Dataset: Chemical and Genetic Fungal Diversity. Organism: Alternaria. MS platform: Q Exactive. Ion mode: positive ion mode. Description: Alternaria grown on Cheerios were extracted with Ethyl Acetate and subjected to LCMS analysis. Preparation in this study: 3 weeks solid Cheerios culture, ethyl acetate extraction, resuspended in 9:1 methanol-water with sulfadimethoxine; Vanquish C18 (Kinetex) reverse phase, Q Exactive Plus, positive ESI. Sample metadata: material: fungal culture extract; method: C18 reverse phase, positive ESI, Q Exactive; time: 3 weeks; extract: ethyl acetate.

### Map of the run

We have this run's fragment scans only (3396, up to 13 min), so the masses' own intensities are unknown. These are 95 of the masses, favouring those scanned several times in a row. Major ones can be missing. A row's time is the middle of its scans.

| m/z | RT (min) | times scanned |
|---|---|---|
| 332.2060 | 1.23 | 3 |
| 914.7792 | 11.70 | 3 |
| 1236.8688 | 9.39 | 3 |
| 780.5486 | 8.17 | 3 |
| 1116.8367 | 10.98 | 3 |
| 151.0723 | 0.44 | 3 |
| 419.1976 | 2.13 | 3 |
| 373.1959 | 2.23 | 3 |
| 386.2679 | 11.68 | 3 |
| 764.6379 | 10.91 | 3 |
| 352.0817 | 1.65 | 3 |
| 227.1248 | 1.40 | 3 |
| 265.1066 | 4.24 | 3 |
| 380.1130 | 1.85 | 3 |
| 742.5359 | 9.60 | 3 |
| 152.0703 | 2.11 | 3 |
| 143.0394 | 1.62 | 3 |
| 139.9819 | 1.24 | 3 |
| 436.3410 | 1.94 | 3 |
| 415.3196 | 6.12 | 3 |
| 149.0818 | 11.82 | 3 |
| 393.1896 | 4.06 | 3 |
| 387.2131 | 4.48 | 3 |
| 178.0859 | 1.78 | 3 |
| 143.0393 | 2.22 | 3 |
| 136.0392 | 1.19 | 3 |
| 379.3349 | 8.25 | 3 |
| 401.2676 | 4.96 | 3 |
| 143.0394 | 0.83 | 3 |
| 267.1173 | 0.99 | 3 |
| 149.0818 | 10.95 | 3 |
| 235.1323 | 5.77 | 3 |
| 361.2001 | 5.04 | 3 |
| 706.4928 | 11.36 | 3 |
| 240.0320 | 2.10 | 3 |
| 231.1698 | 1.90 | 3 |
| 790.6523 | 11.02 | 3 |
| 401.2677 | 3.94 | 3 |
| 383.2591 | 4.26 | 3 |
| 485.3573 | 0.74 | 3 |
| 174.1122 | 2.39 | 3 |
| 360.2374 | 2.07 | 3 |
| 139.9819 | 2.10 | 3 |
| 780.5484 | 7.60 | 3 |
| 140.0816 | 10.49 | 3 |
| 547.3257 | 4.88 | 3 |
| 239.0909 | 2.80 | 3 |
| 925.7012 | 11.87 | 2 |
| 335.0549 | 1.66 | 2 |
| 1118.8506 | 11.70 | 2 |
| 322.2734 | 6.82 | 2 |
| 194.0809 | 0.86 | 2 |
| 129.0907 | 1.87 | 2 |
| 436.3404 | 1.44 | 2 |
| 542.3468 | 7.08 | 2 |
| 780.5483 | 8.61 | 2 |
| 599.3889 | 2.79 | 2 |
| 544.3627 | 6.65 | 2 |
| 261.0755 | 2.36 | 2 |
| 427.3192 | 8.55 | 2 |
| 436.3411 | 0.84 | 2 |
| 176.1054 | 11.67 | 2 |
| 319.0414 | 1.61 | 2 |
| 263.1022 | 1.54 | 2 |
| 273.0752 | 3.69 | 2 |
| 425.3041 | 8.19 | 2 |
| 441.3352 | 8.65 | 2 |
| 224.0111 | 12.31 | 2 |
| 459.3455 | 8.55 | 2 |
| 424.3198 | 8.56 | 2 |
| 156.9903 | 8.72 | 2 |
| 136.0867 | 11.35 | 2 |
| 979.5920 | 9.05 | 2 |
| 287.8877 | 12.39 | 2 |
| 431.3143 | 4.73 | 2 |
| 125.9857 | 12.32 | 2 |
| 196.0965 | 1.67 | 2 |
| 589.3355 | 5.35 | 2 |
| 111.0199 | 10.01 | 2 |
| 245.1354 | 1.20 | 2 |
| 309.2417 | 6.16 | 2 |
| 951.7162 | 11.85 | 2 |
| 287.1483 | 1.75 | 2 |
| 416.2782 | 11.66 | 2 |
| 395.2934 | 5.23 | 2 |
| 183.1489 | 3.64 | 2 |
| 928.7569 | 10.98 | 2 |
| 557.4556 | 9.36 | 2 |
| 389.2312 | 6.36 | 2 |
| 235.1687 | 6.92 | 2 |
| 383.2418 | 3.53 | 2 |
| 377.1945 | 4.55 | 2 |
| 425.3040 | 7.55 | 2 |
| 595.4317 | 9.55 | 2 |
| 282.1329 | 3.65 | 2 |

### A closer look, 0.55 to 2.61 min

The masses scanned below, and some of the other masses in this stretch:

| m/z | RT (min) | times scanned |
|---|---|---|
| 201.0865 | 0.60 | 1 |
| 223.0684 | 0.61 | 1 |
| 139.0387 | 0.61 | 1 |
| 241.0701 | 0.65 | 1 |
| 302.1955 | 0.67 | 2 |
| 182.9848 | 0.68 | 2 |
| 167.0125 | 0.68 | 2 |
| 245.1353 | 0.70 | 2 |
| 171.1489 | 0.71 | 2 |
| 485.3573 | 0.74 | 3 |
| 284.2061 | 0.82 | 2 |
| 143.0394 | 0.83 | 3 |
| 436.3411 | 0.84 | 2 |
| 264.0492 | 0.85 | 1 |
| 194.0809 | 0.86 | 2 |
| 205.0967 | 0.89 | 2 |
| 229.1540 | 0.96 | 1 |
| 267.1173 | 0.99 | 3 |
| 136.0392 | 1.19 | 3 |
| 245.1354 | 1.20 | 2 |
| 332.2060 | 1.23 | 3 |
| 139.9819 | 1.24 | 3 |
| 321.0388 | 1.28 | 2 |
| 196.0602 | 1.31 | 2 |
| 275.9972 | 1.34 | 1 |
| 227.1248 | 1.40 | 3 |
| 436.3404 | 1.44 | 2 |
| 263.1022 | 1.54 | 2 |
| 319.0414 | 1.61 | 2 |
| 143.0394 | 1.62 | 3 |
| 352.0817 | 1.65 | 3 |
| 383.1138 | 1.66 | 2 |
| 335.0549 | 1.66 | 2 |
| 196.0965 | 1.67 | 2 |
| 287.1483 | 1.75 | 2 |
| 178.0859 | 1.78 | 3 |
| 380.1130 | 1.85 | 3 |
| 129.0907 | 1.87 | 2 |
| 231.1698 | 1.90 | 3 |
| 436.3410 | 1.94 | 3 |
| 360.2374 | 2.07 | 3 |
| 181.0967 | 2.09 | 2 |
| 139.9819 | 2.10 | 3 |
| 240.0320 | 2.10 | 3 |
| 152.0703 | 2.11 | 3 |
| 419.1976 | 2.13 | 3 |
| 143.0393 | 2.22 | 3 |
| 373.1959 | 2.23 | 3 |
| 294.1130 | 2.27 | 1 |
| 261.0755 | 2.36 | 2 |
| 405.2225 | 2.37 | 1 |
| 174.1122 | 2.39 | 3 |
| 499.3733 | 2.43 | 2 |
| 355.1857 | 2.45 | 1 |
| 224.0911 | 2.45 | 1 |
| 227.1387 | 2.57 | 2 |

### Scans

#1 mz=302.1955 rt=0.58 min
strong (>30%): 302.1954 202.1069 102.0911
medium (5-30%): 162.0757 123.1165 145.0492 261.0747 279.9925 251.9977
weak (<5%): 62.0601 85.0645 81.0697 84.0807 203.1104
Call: Tentatively CC1(C)CC(O)CC(C)(C)N1CCOC(=O)CCC(=O)O or a related isomer (C15H27NO5, [M+H]+).
Candidates for C15H27NO5 [M+H]+, with the chance of each: CC1(C)CC(O)CC(C)(C)N1CCOC(=O)CCC(=O)O, p=29%; CC1(C)CC(OC(=O)CCC(=O)O)CC(C)(C)N1CCO, p=3%; none of these, p=68%
Peak assignments: 62.0601 C2H8NO+; 81.0697 C6H9+; 84.0807 C5H10N+; 85.0645 C5H9O+; 102.0911 C5H12NO+; 123.1165 C9H15+; 145.0492 C6H9O4+; 162.0757 C6H12NO4+; 202.1069 C9H16NO4+; 302.1954 C15H28NO5+ precursor

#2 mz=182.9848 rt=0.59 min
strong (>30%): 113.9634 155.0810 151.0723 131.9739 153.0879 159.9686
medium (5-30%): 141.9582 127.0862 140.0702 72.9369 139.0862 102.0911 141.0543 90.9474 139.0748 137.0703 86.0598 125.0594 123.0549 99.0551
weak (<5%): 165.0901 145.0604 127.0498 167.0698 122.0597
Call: Probably not a sample metabolite as such: iron adduct ion, FeC5H7N2O2+. A better scan would help confirm this.

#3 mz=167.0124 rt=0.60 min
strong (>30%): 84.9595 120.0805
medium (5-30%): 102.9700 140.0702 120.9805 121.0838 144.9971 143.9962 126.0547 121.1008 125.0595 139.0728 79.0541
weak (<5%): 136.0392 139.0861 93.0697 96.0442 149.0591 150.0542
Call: Probably not a sample metabolite as such: calcium adduct ion, CaC5H7N2O2+. A better scan would help confirm this.

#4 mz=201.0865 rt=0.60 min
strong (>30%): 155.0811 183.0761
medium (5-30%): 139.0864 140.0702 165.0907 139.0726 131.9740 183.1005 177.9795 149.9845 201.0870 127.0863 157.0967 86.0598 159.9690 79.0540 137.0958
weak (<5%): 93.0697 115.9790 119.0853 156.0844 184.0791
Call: Ion C8H13N2O4+, likely [M+H]+ of C8H12N2O4; structure open.
Peak assignments: 79.0540 C6H7+; 86.0598 C4H8NO+; 93.0697 C7H9+; 127.0863 C6H11N2O+ (loss of C2H2O3); 139.0864 C7H11N2O+ (loss of CH2O3); 140.0702 C7H10NO2+ (loss of CH3NO2); 155.0811 C7H11N2O2+ (loss of CH2O2); 157.0967 C7H13N2O2+ (loss of CO2); 183.0761 C8H11N2O3+ (loss of H2O); 201.0870 C8H13N2O4+ precursor

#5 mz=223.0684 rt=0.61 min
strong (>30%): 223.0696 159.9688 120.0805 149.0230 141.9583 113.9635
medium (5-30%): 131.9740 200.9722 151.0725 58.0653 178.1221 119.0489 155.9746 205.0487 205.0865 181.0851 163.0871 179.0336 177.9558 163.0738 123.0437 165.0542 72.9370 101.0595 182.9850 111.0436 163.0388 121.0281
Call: Comes out with scan 4, and together they fit one molecule, C8H12N2O4, as [M+H]+ there and [M+Na]+ here. The ion is then C8H12N2NaO4+.

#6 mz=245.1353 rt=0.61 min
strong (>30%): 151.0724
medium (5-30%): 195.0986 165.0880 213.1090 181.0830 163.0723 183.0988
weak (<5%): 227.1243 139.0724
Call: Ion formula probably C8H17N6O3+. A better scan would help confirm this.
Candidates for C8H16N6O3 [M+H]+, with the chance of each: COCNc1nc(NCO)nc(NCOC)n1, p=25%; COCN(COC)c1nc(N)nc(NCO)n1, p=11%; none of these, p=64%
Peak assignments: 163.0723 C6H7N6+; 165.0880 C6H9N6+; 181.0830 C6H9N6O+; 183.0988 C6H11N6O+ (loss of C2H6O2); 195.0986 C7H11N6O+; 213.1090 C7H13N6O2+ (loss of CH4O); 227.1243 C8H15N6O2+ (loss of H2O)

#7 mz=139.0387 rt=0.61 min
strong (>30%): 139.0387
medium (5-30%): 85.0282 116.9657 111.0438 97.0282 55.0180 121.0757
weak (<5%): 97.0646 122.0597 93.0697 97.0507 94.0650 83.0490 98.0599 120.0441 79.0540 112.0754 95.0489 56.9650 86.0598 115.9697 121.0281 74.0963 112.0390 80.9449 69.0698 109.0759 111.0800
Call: Ion formula C7H7O3+; adduct and structure open. A better scan would help confirm this.
Peak assignments: 55.0180 C3H3O+ (loss of C4H4O2); 83.0490 C5H7O+ (loss of C2O2); 85.0282 C4H5O2+ (loss of C3H2O); 95.0489 C6H7O+ (loss of CO2); 97.0282 C5H5O2+ (loss of C2H2O); 111.0438 C6H7O2+ (loss of CO); 121.0281 C7H5O2+ (loss of H2O); 139.0387 C7H7O3+ precursor

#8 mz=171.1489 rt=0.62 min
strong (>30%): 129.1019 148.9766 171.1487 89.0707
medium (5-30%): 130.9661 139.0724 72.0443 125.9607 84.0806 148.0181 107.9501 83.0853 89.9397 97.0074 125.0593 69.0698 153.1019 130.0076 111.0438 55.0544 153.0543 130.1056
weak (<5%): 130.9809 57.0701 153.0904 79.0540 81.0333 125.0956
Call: Ion C9H19N2O+, likely [M+H]+ of C9H18N2O; structure open.
Candidates for C9H18N2O [M+H]+, with the chance of each: 3-Cyclohexyl-1,1-dimethylurea, CN(C)C(=O)NC1CCCCC1, p=18%; none of these, p=82%
Peak assignments: 55.0544 C4H7+; 57.0701 C4H9+; 69.0698 C5H9+; 72.0443 C3H6NO+ (loss of C6H13N); 79.0540 C6H7+; 81.0333 C5H5O+; 83.0853 C6H11+ (loss of C3H8N2O); 84.0806 C5H10N+ (loss of C4H9NO); 89.0707 C3H9N2O+ (loss of C6H10); 125.0956 C8H13O+ (loss of CH6N2); 129.1019 C6H13N2O+ (loss of C3H6); 171.1487 C9H19N2O+ precursor

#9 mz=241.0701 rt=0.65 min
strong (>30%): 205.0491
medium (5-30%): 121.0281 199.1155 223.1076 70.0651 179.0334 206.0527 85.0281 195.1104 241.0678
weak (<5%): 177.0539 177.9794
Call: Ion C11H13O6+, likely [M+H]+ of C11H12O6; structure open.
Peak assignments: 85.0281 C4H5O2+; 121.0281 C7H5O2+; 177.0539 C10H9O3+ (loss of CH2O2 + H2O); 179.0334 C9H7O4+ (loss of C2H6O2); 205.0491 C11H9O4+ (loss of 2 H2O); 241.0678 C11H13O6+ precursor

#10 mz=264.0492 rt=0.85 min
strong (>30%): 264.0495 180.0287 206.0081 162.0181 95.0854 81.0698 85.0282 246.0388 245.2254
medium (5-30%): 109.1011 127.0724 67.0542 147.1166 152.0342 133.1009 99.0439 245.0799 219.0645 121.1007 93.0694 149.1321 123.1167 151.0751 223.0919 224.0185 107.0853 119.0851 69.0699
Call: Ion formula probably C12H10NO6+.

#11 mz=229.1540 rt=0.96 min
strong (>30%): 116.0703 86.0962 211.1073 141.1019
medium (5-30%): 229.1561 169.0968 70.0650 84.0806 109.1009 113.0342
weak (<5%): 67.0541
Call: Ion C11H21N2O3+, likely [M+H]+ of C11H20N2O3; structure open.
Peak assignments: 67.0541 C5H7+; 70.0650 C4H8N+; 84.0806 C5H10N+; 86.0962 C5H12N+; 109.1009 C8H13+; 113.0342 C4H5N2O2+; 116.0703 C5H10NO2+; 141.1019 C7H13N2O+ (loss of C4H8O2); 169.0968 C8H13N2O2+ (loss of C3H8O); 229.1561 C11H21N2O3+ precursor

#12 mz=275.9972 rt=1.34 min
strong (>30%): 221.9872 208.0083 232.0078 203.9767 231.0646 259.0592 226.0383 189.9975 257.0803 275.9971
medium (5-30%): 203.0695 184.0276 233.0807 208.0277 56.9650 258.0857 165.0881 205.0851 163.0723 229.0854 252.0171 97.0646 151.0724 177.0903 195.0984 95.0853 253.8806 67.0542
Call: Probably not a sample metabolite as such: calcium adduct ion, CaC8H12O6S+.

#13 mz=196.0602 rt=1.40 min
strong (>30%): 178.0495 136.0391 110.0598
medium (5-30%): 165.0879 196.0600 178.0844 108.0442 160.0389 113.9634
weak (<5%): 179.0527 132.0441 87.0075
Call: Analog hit: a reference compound | CC(CO)Nc1c(O)cccc1C(=O)O | [M+H]+ | delta -16.0313 | -CH4. (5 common, 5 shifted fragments) Formula C9H9NO4, [M+H]+. The link is tentative.
Peak assignments: 108.0442 C6H6NO+ (loss of C3H4O3); 110.0598 C6H8NO+ (loss of C3H2O3); 132.0441 C8H6NO+ (loss of CH2O2 + H2O); 136.0391 C7H6NO2+ (loss of C2H4O2); 160.0389 C9H6NO2+ (loss of 2 H2O); 178.0495 C9H8NO3+ (loss of H2O); 196.0600 C9H10NO4+ precursor

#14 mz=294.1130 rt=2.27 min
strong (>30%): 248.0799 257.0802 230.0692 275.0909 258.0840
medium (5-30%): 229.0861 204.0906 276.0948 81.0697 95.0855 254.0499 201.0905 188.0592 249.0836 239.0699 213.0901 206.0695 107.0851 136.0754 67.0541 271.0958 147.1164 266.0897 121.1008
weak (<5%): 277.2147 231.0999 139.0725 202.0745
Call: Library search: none. No formula scored well. Small ions: 136.0754 C8H10NO+, 107.0851 C8H11+, 95.0855 C7H11+, 81.0697 C6H9+, 67.0541 C5H7+.

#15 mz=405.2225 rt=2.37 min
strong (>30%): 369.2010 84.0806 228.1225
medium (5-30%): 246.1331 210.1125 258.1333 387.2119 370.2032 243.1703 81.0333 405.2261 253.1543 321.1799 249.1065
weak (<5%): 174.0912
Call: Ion C18H33N2O8+, likely [M+H]+ of C18H32N2O8; structure open. Class: Carboxylic acids and derivatives.
Peak assignments: 81.0333 C5H5O+; 84.0806 C5H10N+; 174.0912 C11H12NO+; 210.1125 C11H16NO3+; 228.1225 C11H18NO4+; 243.1703 C12H23N2O3+; 246.1331 C11H20NO5+; 253.1543 C13H21N2O3+; 258.1333 C12H20NO5+; 321.1799 C17H25N2O4+; 369.2010 C18H29N2O6+ (loss of 2 H2O); 387.2119 C18H31N2O7+ (loss of H2O); 405.2261 C18H33N2O8+ precursor

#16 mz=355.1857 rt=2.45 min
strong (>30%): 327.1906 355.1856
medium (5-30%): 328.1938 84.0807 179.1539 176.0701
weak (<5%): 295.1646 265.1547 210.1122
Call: Ion formula C17H27N2O6+; adduct and structure open.
Peak assignments: 84.0807 C5H10N+; 176.0701 C10H10NO2+; 179.1539 C11H19N2+; 210.1122 C11H16NO3+; 265.1547 C14H21N2O3+ (loss of C3H6O3); 295.1646 C15H23N2O4+ (loss of C2H4O2); 327.1906 C16H27N2O5+ (loss of CO); 355.1856 C17H27N2O6+ precursor

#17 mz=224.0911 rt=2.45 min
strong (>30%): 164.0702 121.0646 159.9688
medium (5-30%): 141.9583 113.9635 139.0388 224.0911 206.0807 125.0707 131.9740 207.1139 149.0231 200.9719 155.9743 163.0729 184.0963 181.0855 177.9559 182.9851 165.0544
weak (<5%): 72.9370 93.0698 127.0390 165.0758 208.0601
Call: Ion formula C11H14NO4+; adduct and structure open.
Peak assignments: 93.0698 C7H9+; 121.0646 C8H9O+; 127.0390 C6H7O3+ (loss of C5H7NO); 139.0388 C7H7O3+ (loss of C4H7NO); 149.0231 C8H5O3+ (loss of C3H9NO); 164.0702 C9H10NO2+ (loss of C2H4O2); 165.0544 C9H9O3+ (loss of C2H5NO); 181.0855 C10H13O3+ (loss of HNCO); 206.0807 C11H12NO3+ (loss of H2O); 208.0601 C10H10NO4+ (loss of CH4); 224.0911 C11H14NO4+ precursor

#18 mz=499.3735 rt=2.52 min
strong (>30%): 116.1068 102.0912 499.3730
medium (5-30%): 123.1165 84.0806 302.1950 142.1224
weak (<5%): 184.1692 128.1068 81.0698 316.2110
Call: Ion C27H51N2O6+, likely [M+H]+ of C27H50N2O6; structure open.
Peak assignments: 81.0698 C6H9+; 84.0806 C5H10N+; 102.0912 C5H12NO+; 116.1068 C6H14NO+; 123.1165 C9H15+; 128.1068 C7H14NO+; 142.1224 C8H16NO+; 184.1692 C11H22NO+; 302.1950 C15H28NO5+; 316.2110 C16H30NO5+; 499.3730 C27H51N2O6+ precursor

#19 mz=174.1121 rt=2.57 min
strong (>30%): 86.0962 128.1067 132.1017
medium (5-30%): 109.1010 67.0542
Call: Putatively N-acetyl-l-leucine (C8H15NO3, [M+H]+): C(=O)(O)C(CC(C)C)NC(C)=O Alternative with the same formula: N-Acetyl-D-allo-isoleucine (CCC(C)C(NC(C)=O)C(=O)O).
Peak assignments: 86.0962 C5H12N+ (loss of C3H4O3); 128.1067 C7H14NO+ (loss of CH2O2); 132.1017 C6H14NO2+ (loss of C2H2O)

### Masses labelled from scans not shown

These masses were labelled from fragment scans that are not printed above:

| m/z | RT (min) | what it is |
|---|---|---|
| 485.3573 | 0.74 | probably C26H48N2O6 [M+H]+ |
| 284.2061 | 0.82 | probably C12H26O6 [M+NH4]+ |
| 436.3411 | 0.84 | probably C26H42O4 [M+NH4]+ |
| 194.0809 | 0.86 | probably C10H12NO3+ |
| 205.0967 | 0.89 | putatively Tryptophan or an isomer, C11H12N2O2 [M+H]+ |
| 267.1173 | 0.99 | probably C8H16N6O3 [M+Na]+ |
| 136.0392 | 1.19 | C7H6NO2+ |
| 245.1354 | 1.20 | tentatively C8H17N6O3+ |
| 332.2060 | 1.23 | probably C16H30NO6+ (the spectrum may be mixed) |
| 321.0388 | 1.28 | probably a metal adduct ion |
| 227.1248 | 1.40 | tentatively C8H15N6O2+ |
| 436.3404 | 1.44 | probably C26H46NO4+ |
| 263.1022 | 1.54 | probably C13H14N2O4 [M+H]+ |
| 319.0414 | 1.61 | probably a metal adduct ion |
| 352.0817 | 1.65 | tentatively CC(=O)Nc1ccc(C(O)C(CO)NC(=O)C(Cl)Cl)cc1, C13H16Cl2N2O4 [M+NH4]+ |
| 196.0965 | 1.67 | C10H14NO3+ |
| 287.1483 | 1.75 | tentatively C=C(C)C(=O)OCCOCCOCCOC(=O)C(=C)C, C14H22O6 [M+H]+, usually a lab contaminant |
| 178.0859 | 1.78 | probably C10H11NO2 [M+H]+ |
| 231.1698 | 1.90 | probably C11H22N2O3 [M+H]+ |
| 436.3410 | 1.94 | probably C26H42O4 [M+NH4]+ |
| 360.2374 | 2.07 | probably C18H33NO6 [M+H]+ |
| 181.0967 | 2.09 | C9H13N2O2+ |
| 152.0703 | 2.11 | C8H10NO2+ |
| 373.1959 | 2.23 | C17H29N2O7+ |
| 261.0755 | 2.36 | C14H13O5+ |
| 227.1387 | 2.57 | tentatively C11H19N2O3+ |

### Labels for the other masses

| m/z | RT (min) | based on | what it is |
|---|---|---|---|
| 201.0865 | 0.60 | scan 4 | probably C8H12N2O4 [M+H]+ |
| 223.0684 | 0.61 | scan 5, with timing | probably [M+Na]+ of the molecule that gives 201.0865 (C8H12N2O4) |
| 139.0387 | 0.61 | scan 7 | probably C7H7O3+ |
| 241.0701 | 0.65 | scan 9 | probably C11H12O6 [M+H]+ |
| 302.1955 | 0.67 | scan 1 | tentatively CC1(C)CC(O)CC(C)(C)N1CCOC(=O)CCC(=O)O or an isomer, C15H27NO5 [M+H]+, usually a lab contaminant |
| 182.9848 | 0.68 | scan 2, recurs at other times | probably an iron adduct ion (perhaps background, or a peak's tail) |
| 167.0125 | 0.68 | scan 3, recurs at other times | probably a calcium adduct ion (perhaps background, or a peak's tail) |
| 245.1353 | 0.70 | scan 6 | tentatively C8H17N6O3+ |
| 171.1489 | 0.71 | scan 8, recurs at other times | probably C9H18N2O [M+H]+ (perhaps background, or a peak's tail) |
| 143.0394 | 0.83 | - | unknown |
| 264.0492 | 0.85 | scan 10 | tentatively C12H10NO6+ |
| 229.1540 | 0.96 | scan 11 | probably C11H20N2O3 [M+H]+ |
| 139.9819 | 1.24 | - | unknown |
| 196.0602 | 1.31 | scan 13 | probably C9H9NO4 [M+H]+ |
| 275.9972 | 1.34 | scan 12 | probably a calcium adduct ion |
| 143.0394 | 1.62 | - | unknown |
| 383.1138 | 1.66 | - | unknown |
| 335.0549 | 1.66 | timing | probably [M+H]+ of the molecule that gives 352.0817 (tentatively CC(=O)Nc1ccc(C(O)C(CO)NC(=O)C(Cl)Cl)cc1) |
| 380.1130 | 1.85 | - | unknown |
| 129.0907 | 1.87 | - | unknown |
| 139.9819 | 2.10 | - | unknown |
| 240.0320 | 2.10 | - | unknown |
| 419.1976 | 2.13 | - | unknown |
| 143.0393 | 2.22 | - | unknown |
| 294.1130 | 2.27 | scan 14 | unknown |
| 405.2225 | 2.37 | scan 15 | probably C18H32N2O8 [M+H]+ |
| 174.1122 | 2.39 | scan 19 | putatively N-acetyl-l-leucine or an isomer, C8H15NO3 [M+H]+ |
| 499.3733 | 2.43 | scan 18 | probably C27H50N2O6 [M+H]+ |
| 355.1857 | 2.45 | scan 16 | C17H27N2O6+ |
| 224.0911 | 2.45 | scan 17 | C11H14NO4+ |

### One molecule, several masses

- At 0.60 min, 2 masses probably come from one molecule, C8H12N2O4: 201.0865 [M+H]+ and 223.0684 [M+Na]+.
- At 1.65 min, 2 masses probably come from one molecule, tentatively CC(=O)Nc1ccc(C(O)C(CO)NC(=O)C(Cl)Cl)cc1 (C13H16Cl2N2O4): 352.0817 [M+NH4]+ and 335.0549 [M+H]+.